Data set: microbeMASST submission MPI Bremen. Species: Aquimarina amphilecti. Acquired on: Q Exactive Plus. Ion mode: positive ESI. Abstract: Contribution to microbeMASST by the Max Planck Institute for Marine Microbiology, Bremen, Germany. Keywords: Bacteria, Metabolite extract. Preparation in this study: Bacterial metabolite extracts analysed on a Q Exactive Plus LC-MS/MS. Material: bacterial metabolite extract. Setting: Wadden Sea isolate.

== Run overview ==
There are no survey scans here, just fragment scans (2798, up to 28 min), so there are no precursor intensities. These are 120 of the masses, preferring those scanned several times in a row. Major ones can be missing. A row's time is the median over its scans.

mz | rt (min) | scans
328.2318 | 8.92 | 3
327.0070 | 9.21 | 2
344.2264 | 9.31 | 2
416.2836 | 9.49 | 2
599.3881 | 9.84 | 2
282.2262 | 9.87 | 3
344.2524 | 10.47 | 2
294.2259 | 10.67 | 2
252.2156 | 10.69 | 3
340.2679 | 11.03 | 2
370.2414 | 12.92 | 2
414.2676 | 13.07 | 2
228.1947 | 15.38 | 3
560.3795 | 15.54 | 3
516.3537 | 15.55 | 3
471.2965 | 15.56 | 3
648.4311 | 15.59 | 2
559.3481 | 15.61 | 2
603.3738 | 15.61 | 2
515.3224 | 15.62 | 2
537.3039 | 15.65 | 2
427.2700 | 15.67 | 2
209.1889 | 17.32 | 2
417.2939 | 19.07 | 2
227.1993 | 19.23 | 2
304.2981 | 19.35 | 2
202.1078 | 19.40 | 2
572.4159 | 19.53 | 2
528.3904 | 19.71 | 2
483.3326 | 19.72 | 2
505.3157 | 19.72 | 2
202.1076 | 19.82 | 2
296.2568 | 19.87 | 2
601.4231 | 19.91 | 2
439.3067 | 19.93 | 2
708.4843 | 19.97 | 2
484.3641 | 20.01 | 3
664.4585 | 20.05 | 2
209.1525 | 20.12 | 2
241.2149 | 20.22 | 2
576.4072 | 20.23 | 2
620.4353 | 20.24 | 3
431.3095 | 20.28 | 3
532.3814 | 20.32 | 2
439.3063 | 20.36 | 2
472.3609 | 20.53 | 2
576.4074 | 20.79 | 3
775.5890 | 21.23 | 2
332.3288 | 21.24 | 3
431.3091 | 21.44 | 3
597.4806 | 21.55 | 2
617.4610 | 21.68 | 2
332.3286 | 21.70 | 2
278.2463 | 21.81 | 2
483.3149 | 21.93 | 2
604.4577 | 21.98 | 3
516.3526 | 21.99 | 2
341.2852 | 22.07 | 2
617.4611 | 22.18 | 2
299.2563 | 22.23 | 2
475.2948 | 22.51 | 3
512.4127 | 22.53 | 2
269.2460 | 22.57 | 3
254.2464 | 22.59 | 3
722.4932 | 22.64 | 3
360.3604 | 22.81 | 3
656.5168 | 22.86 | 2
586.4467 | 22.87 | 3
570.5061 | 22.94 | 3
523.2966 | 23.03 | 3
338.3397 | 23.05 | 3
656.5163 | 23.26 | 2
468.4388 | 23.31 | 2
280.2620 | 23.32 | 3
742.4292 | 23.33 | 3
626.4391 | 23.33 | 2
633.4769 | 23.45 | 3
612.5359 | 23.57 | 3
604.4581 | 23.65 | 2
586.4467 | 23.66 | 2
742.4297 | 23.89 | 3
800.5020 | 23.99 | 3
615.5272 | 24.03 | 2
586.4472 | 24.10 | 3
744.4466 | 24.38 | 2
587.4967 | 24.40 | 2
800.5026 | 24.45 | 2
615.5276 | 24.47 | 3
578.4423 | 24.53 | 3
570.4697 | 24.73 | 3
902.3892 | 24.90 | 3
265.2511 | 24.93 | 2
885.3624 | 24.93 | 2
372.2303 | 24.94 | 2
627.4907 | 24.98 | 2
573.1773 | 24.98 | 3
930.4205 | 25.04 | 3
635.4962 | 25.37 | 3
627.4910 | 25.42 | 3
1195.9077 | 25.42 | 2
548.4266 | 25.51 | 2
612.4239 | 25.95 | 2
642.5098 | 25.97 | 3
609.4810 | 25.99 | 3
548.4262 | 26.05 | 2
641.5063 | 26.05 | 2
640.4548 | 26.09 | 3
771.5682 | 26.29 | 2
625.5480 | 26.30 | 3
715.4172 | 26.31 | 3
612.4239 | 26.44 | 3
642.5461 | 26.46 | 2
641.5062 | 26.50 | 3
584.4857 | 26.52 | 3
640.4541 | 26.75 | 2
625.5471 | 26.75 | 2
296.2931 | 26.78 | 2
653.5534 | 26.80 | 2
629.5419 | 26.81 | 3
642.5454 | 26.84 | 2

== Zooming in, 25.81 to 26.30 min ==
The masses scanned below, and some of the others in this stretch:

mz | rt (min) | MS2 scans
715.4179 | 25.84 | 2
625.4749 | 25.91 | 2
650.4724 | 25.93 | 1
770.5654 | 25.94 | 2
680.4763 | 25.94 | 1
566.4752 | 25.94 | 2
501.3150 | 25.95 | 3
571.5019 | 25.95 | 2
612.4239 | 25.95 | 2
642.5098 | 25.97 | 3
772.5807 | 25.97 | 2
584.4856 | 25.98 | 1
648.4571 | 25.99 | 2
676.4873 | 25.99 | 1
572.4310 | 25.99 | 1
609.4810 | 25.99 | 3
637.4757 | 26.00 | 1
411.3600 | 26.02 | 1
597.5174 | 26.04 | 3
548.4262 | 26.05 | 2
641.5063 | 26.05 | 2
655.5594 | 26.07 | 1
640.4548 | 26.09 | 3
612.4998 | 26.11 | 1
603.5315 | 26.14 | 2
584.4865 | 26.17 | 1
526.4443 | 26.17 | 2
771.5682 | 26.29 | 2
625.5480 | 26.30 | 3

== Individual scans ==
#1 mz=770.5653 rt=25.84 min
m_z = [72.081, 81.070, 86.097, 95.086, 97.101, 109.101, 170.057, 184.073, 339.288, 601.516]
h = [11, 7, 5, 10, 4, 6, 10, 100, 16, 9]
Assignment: The ion is C43H81NO8P+. Confidence 1.00. Class: Glycerophospholipids.
Assigned peaks: 601.516 C39H69O4+ (C4H12NO4P lost); 339.288 C21H39O3+; 184.073 C5H15NO4P+; 170.057 C4H13NO4P+; 109.101 C8H13+; 97.101 C7H13+; 95.086 C7H11+; 86.097 C5H12N+; 81.070 C6H9+; 72.081 C4H10N+

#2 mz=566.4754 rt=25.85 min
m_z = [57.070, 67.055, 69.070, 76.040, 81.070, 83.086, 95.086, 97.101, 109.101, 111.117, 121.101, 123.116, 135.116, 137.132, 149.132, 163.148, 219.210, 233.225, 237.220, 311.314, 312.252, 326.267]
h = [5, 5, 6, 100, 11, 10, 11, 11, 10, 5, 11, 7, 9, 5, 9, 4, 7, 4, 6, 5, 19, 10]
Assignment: The ion is C34H64NO5+. Confidence 1.00. Class: Carboxylic acids and derivatives.
Assigned peaks: 326.267 C19H36NO3+; 312.252 C18H34NO3+; 237.220 C16H29O+; 219.210 C16H27+; 163.148 C12H19+; 149.132 C11H17+; 137.132 C10H17+; 135.116 C10H15+; 123.116 C9H15+; 121.101 C9H13+; 111.117 C8H15+; 109.101 C8H13+; 97.101 C7H13+; 95.086 C7H11+; 83.086 C6H11+; 81.070 C6H9+; 76.040 C2H6NO2+; 69.070 C5H9+; 67.055 C5H7+; 57.070 C4H9+

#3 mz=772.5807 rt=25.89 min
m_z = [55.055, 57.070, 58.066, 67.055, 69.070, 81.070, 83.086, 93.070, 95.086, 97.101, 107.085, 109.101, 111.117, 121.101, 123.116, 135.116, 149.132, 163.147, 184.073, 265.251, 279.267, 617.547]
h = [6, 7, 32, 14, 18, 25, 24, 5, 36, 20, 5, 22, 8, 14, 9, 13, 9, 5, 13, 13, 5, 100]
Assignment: [M+H]+ of PE 38:2, C43H82NO8P. Confidence 0.97.
Assigned peaks: 617.547 C40H73O4+ (C3H10NO4P lost); 279.267 C19H35O+; 265.251 C18H33O+; 184.073 C5H15NO4P+; 163.147 C12H19+; 149.132 C11H17+; 135.116 C10H15+; 123.116 C9H15+; 121.101 C9H13+; 111.117 C8H15+; 109.101 C8H13+; 107.085 C8H11+; 97.101 C7H13+; 95.086 C7H11+; 93.070 C7H9+; 83.086 C6H11+; 81.070 C6H9+; 69.070 C5H9+; 67.055 C5H7+; 58.066 C3H8N+; 57.070 C4H9+; 55.055 C4H7+

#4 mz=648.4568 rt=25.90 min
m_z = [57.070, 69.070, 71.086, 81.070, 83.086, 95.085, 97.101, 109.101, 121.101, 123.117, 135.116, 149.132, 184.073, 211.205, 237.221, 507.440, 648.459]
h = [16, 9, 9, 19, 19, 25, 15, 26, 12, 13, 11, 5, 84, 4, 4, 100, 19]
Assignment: The ion is C34H67NO8P+. Confidence 1.00. Class: Glycerophospholipids.
Assigned peaks: 648.459 precursor; 507.440 C32H59O4+ (C2H8NO4P lost); 237.221 C16H29O+; 211.205 C14H27O+; 184.073 C5H15NO4P+; 149.132 C11H17+; 135.116 C10H15+; 123.117 C9H15+; 121.101 C9H13+; 109.101 C8H13+; 97.101 C7H13+; 95.085 C7H11+; 83.086 C6H11+; 81.070 C6H9+; 71.086 C5H11+; 69.070 C5H9+; 57.070 C4H9+

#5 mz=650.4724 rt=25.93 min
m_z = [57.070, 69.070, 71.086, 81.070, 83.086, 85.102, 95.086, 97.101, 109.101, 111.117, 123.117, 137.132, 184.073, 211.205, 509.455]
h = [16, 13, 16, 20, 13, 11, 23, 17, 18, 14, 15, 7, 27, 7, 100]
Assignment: The ion is C34H69NO8P+. Confidence 1.00. Class: Glycerophospholipids.
Assigned peaks: 509.455 C32H61O4+ (C2H8NO4P lost); 211.205 C14H27O+; 184.073 C5H15NO4P+; 137.132 C10H17+; 123.117 C9H15+; 111.117 C8H15+; 109.101 C8H13+; 97.101 C7H13+; 95.086 C7H11+; 85.102 C6H13+; 83.086 C6H11+; 81.070 C6H9+; 71.086 C5H11+; 69.070 C5H9+; 57.070 C4H9+

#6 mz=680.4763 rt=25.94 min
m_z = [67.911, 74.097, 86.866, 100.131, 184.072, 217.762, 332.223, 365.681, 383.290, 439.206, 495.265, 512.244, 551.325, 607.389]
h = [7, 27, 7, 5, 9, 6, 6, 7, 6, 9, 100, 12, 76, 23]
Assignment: The ion is C42H67NO4P+. Another ion of the same compound would help confirm this. Confidence 0.92.
Assigned peaks: 607.389 C38H56O4P+ (C4H11N lost); 495.265 C30H40O4P+ (C12H27N lost)

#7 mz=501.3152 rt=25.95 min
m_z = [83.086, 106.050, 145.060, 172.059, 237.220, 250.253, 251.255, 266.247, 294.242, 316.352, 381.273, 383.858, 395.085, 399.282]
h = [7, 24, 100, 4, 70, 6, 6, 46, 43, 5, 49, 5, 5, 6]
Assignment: Ion C25H45N2O8+, likely [M+H]+ of C25H44N2O8; structure open. Confidence 0.76.
Assigned peaks: 381.273 C21H37N2O4+ (C4H8O4 lost); 294.242 C18H32NO2+; 266.247 C17H32NO+; 250.253 C17H32N+; 237.220 C16H29O+; 145.060 C5H9N2O3+; 106.050 C3H8NO3+; 83.086 C6H11+

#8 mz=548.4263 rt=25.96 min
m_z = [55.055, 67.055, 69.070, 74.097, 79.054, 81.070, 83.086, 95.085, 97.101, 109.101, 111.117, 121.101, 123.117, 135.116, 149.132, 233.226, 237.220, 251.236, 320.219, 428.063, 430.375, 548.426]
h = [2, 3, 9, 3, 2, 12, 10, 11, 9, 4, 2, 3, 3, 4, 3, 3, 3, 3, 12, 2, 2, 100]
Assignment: Ion C31H59NNaO5+, likely [M+Na]+ of C31H59NO5; structure open. Confidence 0.92. Class: Carboxylic acids and derivatives. Another ion of the same compound would help confirm this.
Assigned peaks: 548.426 precursor; 320.219 C17H31NNaO3+; 251.236 C17H31O+; 237.220 C16H29O+; 233.226 C17H29+; 149.132 C11H17+; 135.116 C10H15+; 123.117 C9H15+; 121.101 C9H13+; 111.117 C8H15+; 109.101 C8H13+; 97.101 C7H13+; 95.085 C7H11+; 83.086 C6H11+; 81.070 C6H9+; 79.054 C6H7+; 74.097 C4H12N+; 69.070 C5H9+; 67.055 C5H7+; 55.055 C4H7+

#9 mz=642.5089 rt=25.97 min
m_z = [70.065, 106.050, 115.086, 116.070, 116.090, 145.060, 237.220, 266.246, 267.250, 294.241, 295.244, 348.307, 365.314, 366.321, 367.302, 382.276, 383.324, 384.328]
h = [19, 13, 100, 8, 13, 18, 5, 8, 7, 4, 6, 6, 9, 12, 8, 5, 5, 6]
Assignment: Tentatively Topostin D (D640), CCCCCCCCCCCCCC(CC(=O)NCC(=O)NC(CO)C(=O)O)OC(=O)CCCCCCCCCCCC(C)C or a related isomer (C36H68N2O7, [M+H]+). The selected precursor is its M+1 isotope peak. Confidence 0.52.

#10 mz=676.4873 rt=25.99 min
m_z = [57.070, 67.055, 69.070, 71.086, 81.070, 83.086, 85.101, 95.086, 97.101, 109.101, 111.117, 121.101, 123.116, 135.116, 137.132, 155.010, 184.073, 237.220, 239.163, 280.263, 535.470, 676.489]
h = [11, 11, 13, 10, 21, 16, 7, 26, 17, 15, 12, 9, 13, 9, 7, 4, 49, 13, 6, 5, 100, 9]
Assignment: The ion is C36H71NO8P+. Confidence 1.00. Class: Glycerophospholipids.
Assigned peaks: 676.489 precursor; 535.470 C34H63O4+ (C2H8NO4P lost); 280.263 C18H34NO+; 239.163 C14H23O3+; 237.220 C16H29O+; 184.073 C5H15NO4P+; 155.010 C3H8O5P+; 137.132 C10H17+; 135.116 C10H15+; 123.116 C9H15+; 121.101 C9H13+; 111.117 C8H15+; 109.101 C8H13+; 97.101 C7H13+; 95.086 C7H11+; 85.101 C6H13+; 83.086 C6H11+; 81.070 C6H9+; 71.086 C5H11+; 69.070 C5H9+; 67.055 C5H7+; 57.070 C4H9+

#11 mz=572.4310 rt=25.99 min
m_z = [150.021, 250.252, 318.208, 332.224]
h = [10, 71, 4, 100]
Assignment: The ion is C32H62NO5S+. Confidence 0.98.
Assigned peaks: 332.224 C17H34NO3S+; 318.208 C16H32NO3S+; 250.252 C17H32N+; 150.021 C4H8NO3S+
Ranked candidates: CCCCCC=CCCCCCCCC(=O)NC(CS(=O)(=O)O)C(O)C=CCCCCCCCCCCCC as [M+H]+, p=28%; CC(C)CCCCCCCCCC=CC(O)C(CS(=O)(=O)O)NC(=O)C(O)CCCCCCCCCCC(C)C as [M+H-H2O]+, p=9%; none of these, p=63%

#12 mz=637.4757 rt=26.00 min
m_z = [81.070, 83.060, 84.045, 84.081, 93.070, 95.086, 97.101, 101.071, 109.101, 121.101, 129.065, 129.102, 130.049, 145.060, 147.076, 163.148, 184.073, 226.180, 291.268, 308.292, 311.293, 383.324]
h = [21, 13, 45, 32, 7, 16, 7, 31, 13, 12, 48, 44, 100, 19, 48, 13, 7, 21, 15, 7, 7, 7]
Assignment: Fragments with one fitting formula: 163.148 C12H19+, 147.076 C5H11N2O3+, 145.060 C5H9N2O3+, 130.049 C5H8NO3+, 129.102 C6H13N2O+, 129.065 C5H9N2O2+, 121.101 C9H13+, 109.101 C8H13+, 101.071 C4H9N2O+, 97.101 C7H13+, 95.086 C7H11+, 93.070 C7H9+, 84.081 C5H10N+, 84.045 C4H6NO+, 83.060 C4H7N2+, 81.070 C6H9+.

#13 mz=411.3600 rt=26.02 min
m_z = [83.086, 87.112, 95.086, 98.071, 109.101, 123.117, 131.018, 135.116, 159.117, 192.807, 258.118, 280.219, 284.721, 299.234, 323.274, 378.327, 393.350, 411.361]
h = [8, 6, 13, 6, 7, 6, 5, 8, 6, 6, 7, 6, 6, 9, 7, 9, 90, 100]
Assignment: The ion is C29H47O+. Confidence 1.00.
Assigned peaks: 411.361 precursor; 393.350 C29H45+ (H2O lost); 378.327 C28H42+•; 323.274 C24H35+ (C5H12O lost); 159.117 C12H15+; 135.116 C10H15+; 123.117 C9H15+; 109.101 C8H13+; 95.086 C7H11+; 83.086 C6H11+

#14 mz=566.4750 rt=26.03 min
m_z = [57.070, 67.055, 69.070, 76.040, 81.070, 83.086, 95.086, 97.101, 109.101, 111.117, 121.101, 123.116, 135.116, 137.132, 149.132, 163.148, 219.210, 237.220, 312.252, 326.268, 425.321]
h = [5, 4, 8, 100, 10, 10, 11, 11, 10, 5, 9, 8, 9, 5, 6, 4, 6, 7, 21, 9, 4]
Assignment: The ion is C34H64NO5+. Confidence 1.00.
Assigned peaks: 326.268 C19H36NO3+; 312.252 C18H34NO3+; 237.220 C16H29O+; 219.210 C16H27+; 163.148 C12H19+; 149.132 C11H17+; 137.132 C10H17+; 135.116 C10H15+; 123.116 C9H15+; 121.101 C9H13+; 111.117 C8H15+; 109.101 C8H13+; 97.101 C7H13+; 95.086 C7H11+; 83.086 C6H11+; 81.070 C6H9+; 76.040 C2H6NO2+; 69.070 C5H9+; 67.055 C5H7+; 57.070 C4H9+

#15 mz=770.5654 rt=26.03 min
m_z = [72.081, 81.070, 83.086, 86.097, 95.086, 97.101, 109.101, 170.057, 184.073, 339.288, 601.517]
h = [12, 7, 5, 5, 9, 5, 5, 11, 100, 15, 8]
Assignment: The ion is C43H81NO8P+. Confidence 1.00.
Assigned peaks: 601.517 C39H69O4+ (C4H12NO4P lost); 339.288 C21H39O3+; 184.073 C5H15NO4P+; 170.057 C4H13NO4P+; 109.101 C8H13+; 97.101 C7H13+; 95.086 C7H11+; 86.097 C5H12N+; 83.086 C6H11+; 81.070 C6H9+; 72.081 C4H10N+

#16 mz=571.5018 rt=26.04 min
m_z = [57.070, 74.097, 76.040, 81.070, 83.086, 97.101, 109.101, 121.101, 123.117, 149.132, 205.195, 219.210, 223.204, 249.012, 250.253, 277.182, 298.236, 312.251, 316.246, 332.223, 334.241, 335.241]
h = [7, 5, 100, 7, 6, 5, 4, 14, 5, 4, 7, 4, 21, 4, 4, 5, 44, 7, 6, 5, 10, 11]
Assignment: Tentatively CCCCCCCCCCCCCC(=O)OC(CCCCCCCCCCCC(C)C)CC(=O)NCC(=O)O or a related isomer (C33H63NO5, [M+NH4]+). This scan alone may not settle the call. Confidence 0.51.
Assigned peaks: 298.236 C17H32NO3+; 250.253 C17H32N+; 219.210 C16H27+; 205.195 C15H25+; 149.132 C11H17+; 123.117 C9H15+; 121.101 C9H13+; 109.101 C8H13+; 97.101 C7H13+; 83.086 C6H11+; 81.070 C6H9+; 76.040 C2H6NO2+; 74.097 C4H12N+; 57.070 C4H9+

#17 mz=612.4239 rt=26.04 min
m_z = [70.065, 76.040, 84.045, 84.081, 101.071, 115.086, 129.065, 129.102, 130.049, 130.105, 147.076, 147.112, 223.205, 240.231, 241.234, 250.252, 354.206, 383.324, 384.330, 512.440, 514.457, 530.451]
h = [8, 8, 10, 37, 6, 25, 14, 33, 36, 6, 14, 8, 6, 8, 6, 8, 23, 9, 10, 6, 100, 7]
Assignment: Fragments with one fitting formula: 147.112 C6H15N2O2+, 147.076 C5H11N2O3+, 130.049 C5H8NO3+, 129.102 C6H13N2O+, 129.065 C5H9N2O2+, 115.086 C5H11N2O+, 101.071 C4H9N2O+, 84.081 C5H10N+, 84.045 C4H6NO+, 76.040 C2H6NO2+, 70.065 C4H8N+.

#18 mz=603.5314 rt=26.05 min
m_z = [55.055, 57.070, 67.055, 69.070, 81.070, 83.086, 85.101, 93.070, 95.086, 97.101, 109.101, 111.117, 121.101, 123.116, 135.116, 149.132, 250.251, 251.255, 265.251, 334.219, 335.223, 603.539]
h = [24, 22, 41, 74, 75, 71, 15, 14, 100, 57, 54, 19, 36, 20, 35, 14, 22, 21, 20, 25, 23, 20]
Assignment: Ion C39H71O4+, likely [M+H-H2O]+ of C39H72O5; structure open. Confidence 0.93. Class: Glycerolipids.
Assigned peaks: 603.539 precursor; 265.251 C18H33O+; 149.132 C11H17+; 135.116 C10H15+; 123.116 C9H15+; 121.101 C9H13+; 111.117 C8H15+; 109.101 C8H13+; 97.101 C7H13+; 95.086 C7H11+; 93.070 C7H9+; 85.101 C6H13+; 83.086 C6H11+; 81.070 C6H9+; 69.070 C5H9+; 67.055 C5H7+; 57.070 C4H9+; 55.055 C4H7+

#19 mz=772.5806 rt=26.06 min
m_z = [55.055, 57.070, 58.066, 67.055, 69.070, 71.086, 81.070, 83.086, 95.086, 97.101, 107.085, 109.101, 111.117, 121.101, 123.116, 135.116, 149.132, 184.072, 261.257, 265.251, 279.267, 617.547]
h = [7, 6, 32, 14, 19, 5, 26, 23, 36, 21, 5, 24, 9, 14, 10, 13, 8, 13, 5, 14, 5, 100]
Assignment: [M+H]+ of PE 38:2, C43H82NO8P. Confidence 0.97.
Assigned peaks: 617.547 C40H73O4+ (C3H10NO4P lost); 279.267 C19H35O+; 265.251 C18H33O+; 261.257 C19H33+; 184.072 C5H15NO4P+; 149.132 C11H17+; 135.116 C10H15+; 123.116 C9H15+; 121.101 C9H13+; 111.117 C8H15+; 109.101 C8H13+; 107.085 C8H11+; 97.101 C7H13+; 95.086 C7H11+; 83.086 C6H11+; 81.070 C6H9+; 71.086 C5H11+; 69.070 C5H9+; 67.055 C5H7+; 58.066 C3H8N+; 57.070 C4H9+; 55.055 C4H7+

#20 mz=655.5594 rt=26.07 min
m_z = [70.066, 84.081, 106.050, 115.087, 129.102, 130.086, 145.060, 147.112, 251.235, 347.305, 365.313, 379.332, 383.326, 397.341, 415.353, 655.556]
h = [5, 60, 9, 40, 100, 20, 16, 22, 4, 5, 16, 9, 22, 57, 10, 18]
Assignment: Ion C38H75N2O6+, likely [M+H]+ of C38H74N2O6; structure open. Confidence 0.93.
Assigned peaks: 655.556 precursor; 415.353 C23H47N2O4+; 397.341 C23H45N2O3+; 383.326 C22H43N2O3+; 379.332 C23H43N2O2+; 347.305 C22H39N2O+; 147.112 C6H15N2O2+; 145.060 C5H9N2O3+; 130.086 C6H12NO2+; 129.102 C6H13N2O+; 115.087 C5H11N2O+; 106.050 C3H8NO3+; 84.081 C5H10N+; 70.066 C4H8N+
Ranked candidates for C38H74N2O6 [M+H]+: CC(C)CCCCCCCCCCCC(CC(=O)NC(CCCCN)C(=O)O)OC(=O)CC(O)CCCCCCCCCC(C)C (in silico), p=12%; CC(C)CCCCCCCCCCCC(O)CC(=O)NC(CCCCN)C(=O)OC(CCCCCCCCCC(C)C)CC(=O)O (in silico), p=4%; none of these, p=84%

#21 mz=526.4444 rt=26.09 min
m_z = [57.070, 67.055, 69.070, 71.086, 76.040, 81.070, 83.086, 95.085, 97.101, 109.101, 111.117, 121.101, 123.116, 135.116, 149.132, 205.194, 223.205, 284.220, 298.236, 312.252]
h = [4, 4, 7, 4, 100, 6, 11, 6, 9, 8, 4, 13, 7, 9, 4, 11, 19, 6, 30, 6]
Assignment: The ion is C31H60NO5+. Confidence 1.00. Class: Carboxylic acids and derivatives.
Assigned peaks: 312.252 C18H34NO3+; 298.236 C17H32NO3+; 223.205 C15H27O+; 205.194 C15H25+; 149.132 C11H17+; 135.116 C10H15+; 123.116 C9H15+; 121.101 C9H13+; 111.117 C8H15+; 109.101 C8H13+; 97.101 C7H13+; 95.085 C7H11+; 83.086 C6H11+; 81.070 C6H9+; 76.040 C2H6NO2+; 71.086 C5H11+; 69.070 C5H9+; 67.055 C5H7+; 57.070 C4H9+

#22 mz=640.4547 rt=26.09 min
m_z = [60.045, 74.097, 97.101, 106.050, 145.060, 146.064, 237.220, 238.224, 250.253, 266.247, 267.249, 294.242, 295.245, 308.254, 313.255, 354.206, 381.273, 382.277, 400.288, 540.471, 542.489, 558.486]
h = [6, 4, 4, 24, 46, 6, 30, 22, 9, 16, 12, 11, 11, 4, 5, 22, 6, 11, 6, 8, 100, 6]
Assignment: Fragments with one fitting formula: 145.060 C5H9N2O3+, 106.050 C3H8NO3+.

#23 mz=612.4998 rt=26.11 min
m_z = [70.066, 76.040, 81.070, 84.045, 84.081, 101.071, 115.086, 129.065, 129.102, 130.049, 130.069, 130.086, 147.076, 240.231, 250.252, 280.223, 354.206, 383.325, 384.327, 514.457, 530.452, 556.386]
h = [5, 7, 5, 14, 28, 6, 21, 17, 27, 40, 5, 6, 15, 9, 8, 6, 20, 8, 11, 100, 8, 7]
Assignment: Tentative composition C35H67N2O6+. The selected precursor is its M+1 isotope peak. Confidence 0.73.

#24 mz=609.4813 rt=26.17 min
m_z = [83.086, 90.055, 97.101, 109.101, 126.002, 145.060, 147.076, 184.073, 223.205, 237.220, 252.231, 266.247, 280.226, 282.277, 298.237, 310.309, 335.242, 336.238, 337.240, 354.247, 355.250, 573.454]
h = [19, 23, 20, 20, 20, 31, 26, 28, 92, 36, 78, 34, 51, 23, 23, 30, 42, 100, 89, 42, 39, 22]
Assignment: Tentative composition C35H65N2O6+. Confidence 0.63.
Assigned peaks: 336.238 C16H34NO6+; 335.242 C17H35O6+; 298.237 C17H32NO3+; 280.226 C17H30NO2+; 266.247 C17H32NO+; 252.231 C16H30NO+; 237.220 C16H29O+; 223.205 C15H27O+; 147.076 C5H11N2O3+; 145.060 C5H9N2O3+; 109.101 C8H13+; 97.101 C7H13+; 90.055 C3H8NO2+; 83.086 C6H11+

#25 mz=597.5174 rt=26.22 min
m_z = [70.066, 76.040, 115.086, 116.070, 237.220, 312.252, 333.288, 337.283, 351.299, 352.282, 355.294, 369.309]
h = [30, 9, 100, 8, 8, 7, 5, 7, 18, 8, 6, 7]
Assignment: Ion C35H69N2O5+, likely [M+H]+ of C35H68N2O5; structure open. Confidence 0.97.
Assigned peaks: 369.309 C21H41N2O3+; 355.294 C20H39N2O3+; 351.299 C21H39N2O2+; 312.252 C18H34NO3+; 237.220 C16H29O+; 116.070 C5H10NO2+; 115.086 C5H11N2O+; 76.040 C2H6NO2+; 70.066 C4H8N+
Ranked candidates for C35H68N2O5 [M+H]+: CCCCCCCCCCCCC(CC(=O)NC(CCCN)C(=O)O)OC(=O)CCCCCCCCCCCC(C)C (in silico), p=10%; CC(C)CCCCCCCCCCCC(=O)OC(CCCCCCCCCC(C)C)CC(=O)NC(CCCN)C(=O)O (in silico), p=5%; CCCCCCCCCCCCCCC(=O)OC(CCCCCCC)CCCCCCC(=O)NC(CCCN)C(=O)O, p=3%; 5-amino-2-(9-undecanoyloxynonadecanoylamino)pentanoic acid, CCCCCCCCCCC(=O)OC(CCCCCCCCCC)CCCCCCCC(=O)NC(CCCN)C(=O)O, p=3%; none of these, p=79%

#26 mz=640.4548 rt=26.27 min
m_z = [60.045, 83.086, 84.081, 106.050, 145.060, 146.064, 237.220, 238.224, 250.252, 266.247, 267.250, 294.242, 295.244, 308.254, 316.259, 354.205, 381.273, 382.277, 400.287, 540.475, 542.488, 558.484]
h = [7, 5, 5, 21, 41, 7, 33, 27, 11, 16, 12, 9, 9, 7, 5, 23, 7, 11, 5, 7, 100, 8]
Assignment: Fragments with one fitting formula: 145.060 C5H9N2O3+, 106.050 C3H8NO3+, 84.081 C5H10N+, 60.045 C2H6NO+.

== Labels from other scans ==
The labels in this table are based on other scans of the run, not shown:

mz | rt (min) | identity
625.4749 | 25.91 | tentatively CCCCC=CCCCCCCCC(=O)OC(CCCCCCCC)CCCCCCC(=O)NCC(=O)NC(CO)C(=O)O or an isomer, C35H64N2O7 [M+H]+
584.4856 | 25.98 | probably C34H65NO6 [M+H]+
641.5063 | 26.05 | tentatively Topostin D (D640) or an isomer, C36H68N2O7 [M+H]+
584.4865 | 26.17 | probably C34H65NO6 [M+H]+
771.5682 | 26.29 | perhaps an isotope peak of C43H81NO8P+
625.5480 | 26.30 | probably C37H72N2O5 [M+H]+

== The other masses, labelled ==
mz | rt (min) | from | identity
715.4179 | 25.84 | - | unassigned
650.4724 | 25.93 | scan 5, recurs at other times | C34H69NO8P+ (perhaps background, or a peak's tail)
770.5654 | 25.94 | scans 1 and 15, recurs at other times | C43H81NO8P+ (perhaps background, or a peak's tail)
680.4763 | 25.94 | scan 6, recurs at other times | probably C42H67NO4P+ (perhaps background, or a peak's tail)
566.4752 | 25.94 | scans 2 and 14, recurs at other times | C34H64NO5+ (perhaps background, or a peak's tail)
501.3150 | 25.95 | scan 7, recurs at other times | probably C25H44N2O8 [M+H]+ (perhaps background, or a peak's tail)
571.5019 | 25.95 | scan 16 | tentatively CCCCCCCCCCCCCC(=O)OC(CCCCCCCCCCCC(C)C)CC(=O)NCC(=O)O or an isomer, C33H63NO5 [M+NH4]+
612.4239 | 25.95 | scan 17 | unassigned
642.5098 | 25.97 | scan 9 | perhaps an isotope peak of C36H69N2O7+
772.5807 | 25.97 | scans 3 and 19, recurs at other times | PE 38:2, C43H82NO8P [M+H]+ (perhaps background, or a peak's tail)
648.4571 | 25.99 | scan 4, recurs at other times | C34H67NO8P+ (perhaps background, or a peak's tail)
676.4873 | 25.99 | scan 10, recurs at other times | C36H71NO8P+ (perhaps background, or a peak's tail)
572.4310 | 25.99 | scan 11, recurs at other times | C32H62NO5S+ (perhaps background, or a peak's tail)
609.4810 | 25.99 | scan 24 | tentatively C35H65N2O6+
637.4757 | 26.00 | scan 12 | unassigned
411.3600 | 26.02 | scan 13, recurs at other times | C29H47O+ (perhaps background, or a peak's tail)
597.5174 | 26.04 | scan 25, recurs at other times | probably C35H68N2O5 [M+H]+ (perhaps background, or a peak's tail)
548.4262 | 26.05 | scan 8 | probably C31H59NO5 [M+Na]+
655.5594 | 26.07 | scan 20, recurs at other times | probably C38H74N2O6 [M+H]+ (perhaps background, or a peak's tail)
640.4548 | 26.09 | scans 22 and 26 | unassigned
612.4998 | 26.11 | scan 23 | perhaps an isotope peak of C35H67N2O6+
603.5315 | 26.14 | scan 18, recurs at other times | probably C39H72O5 [M+H-H2O]+ (perhaps background, or a peak's tail)
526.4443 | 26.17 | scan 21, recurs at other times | C31H60NO5+ (perhaps background, or a peak's tail)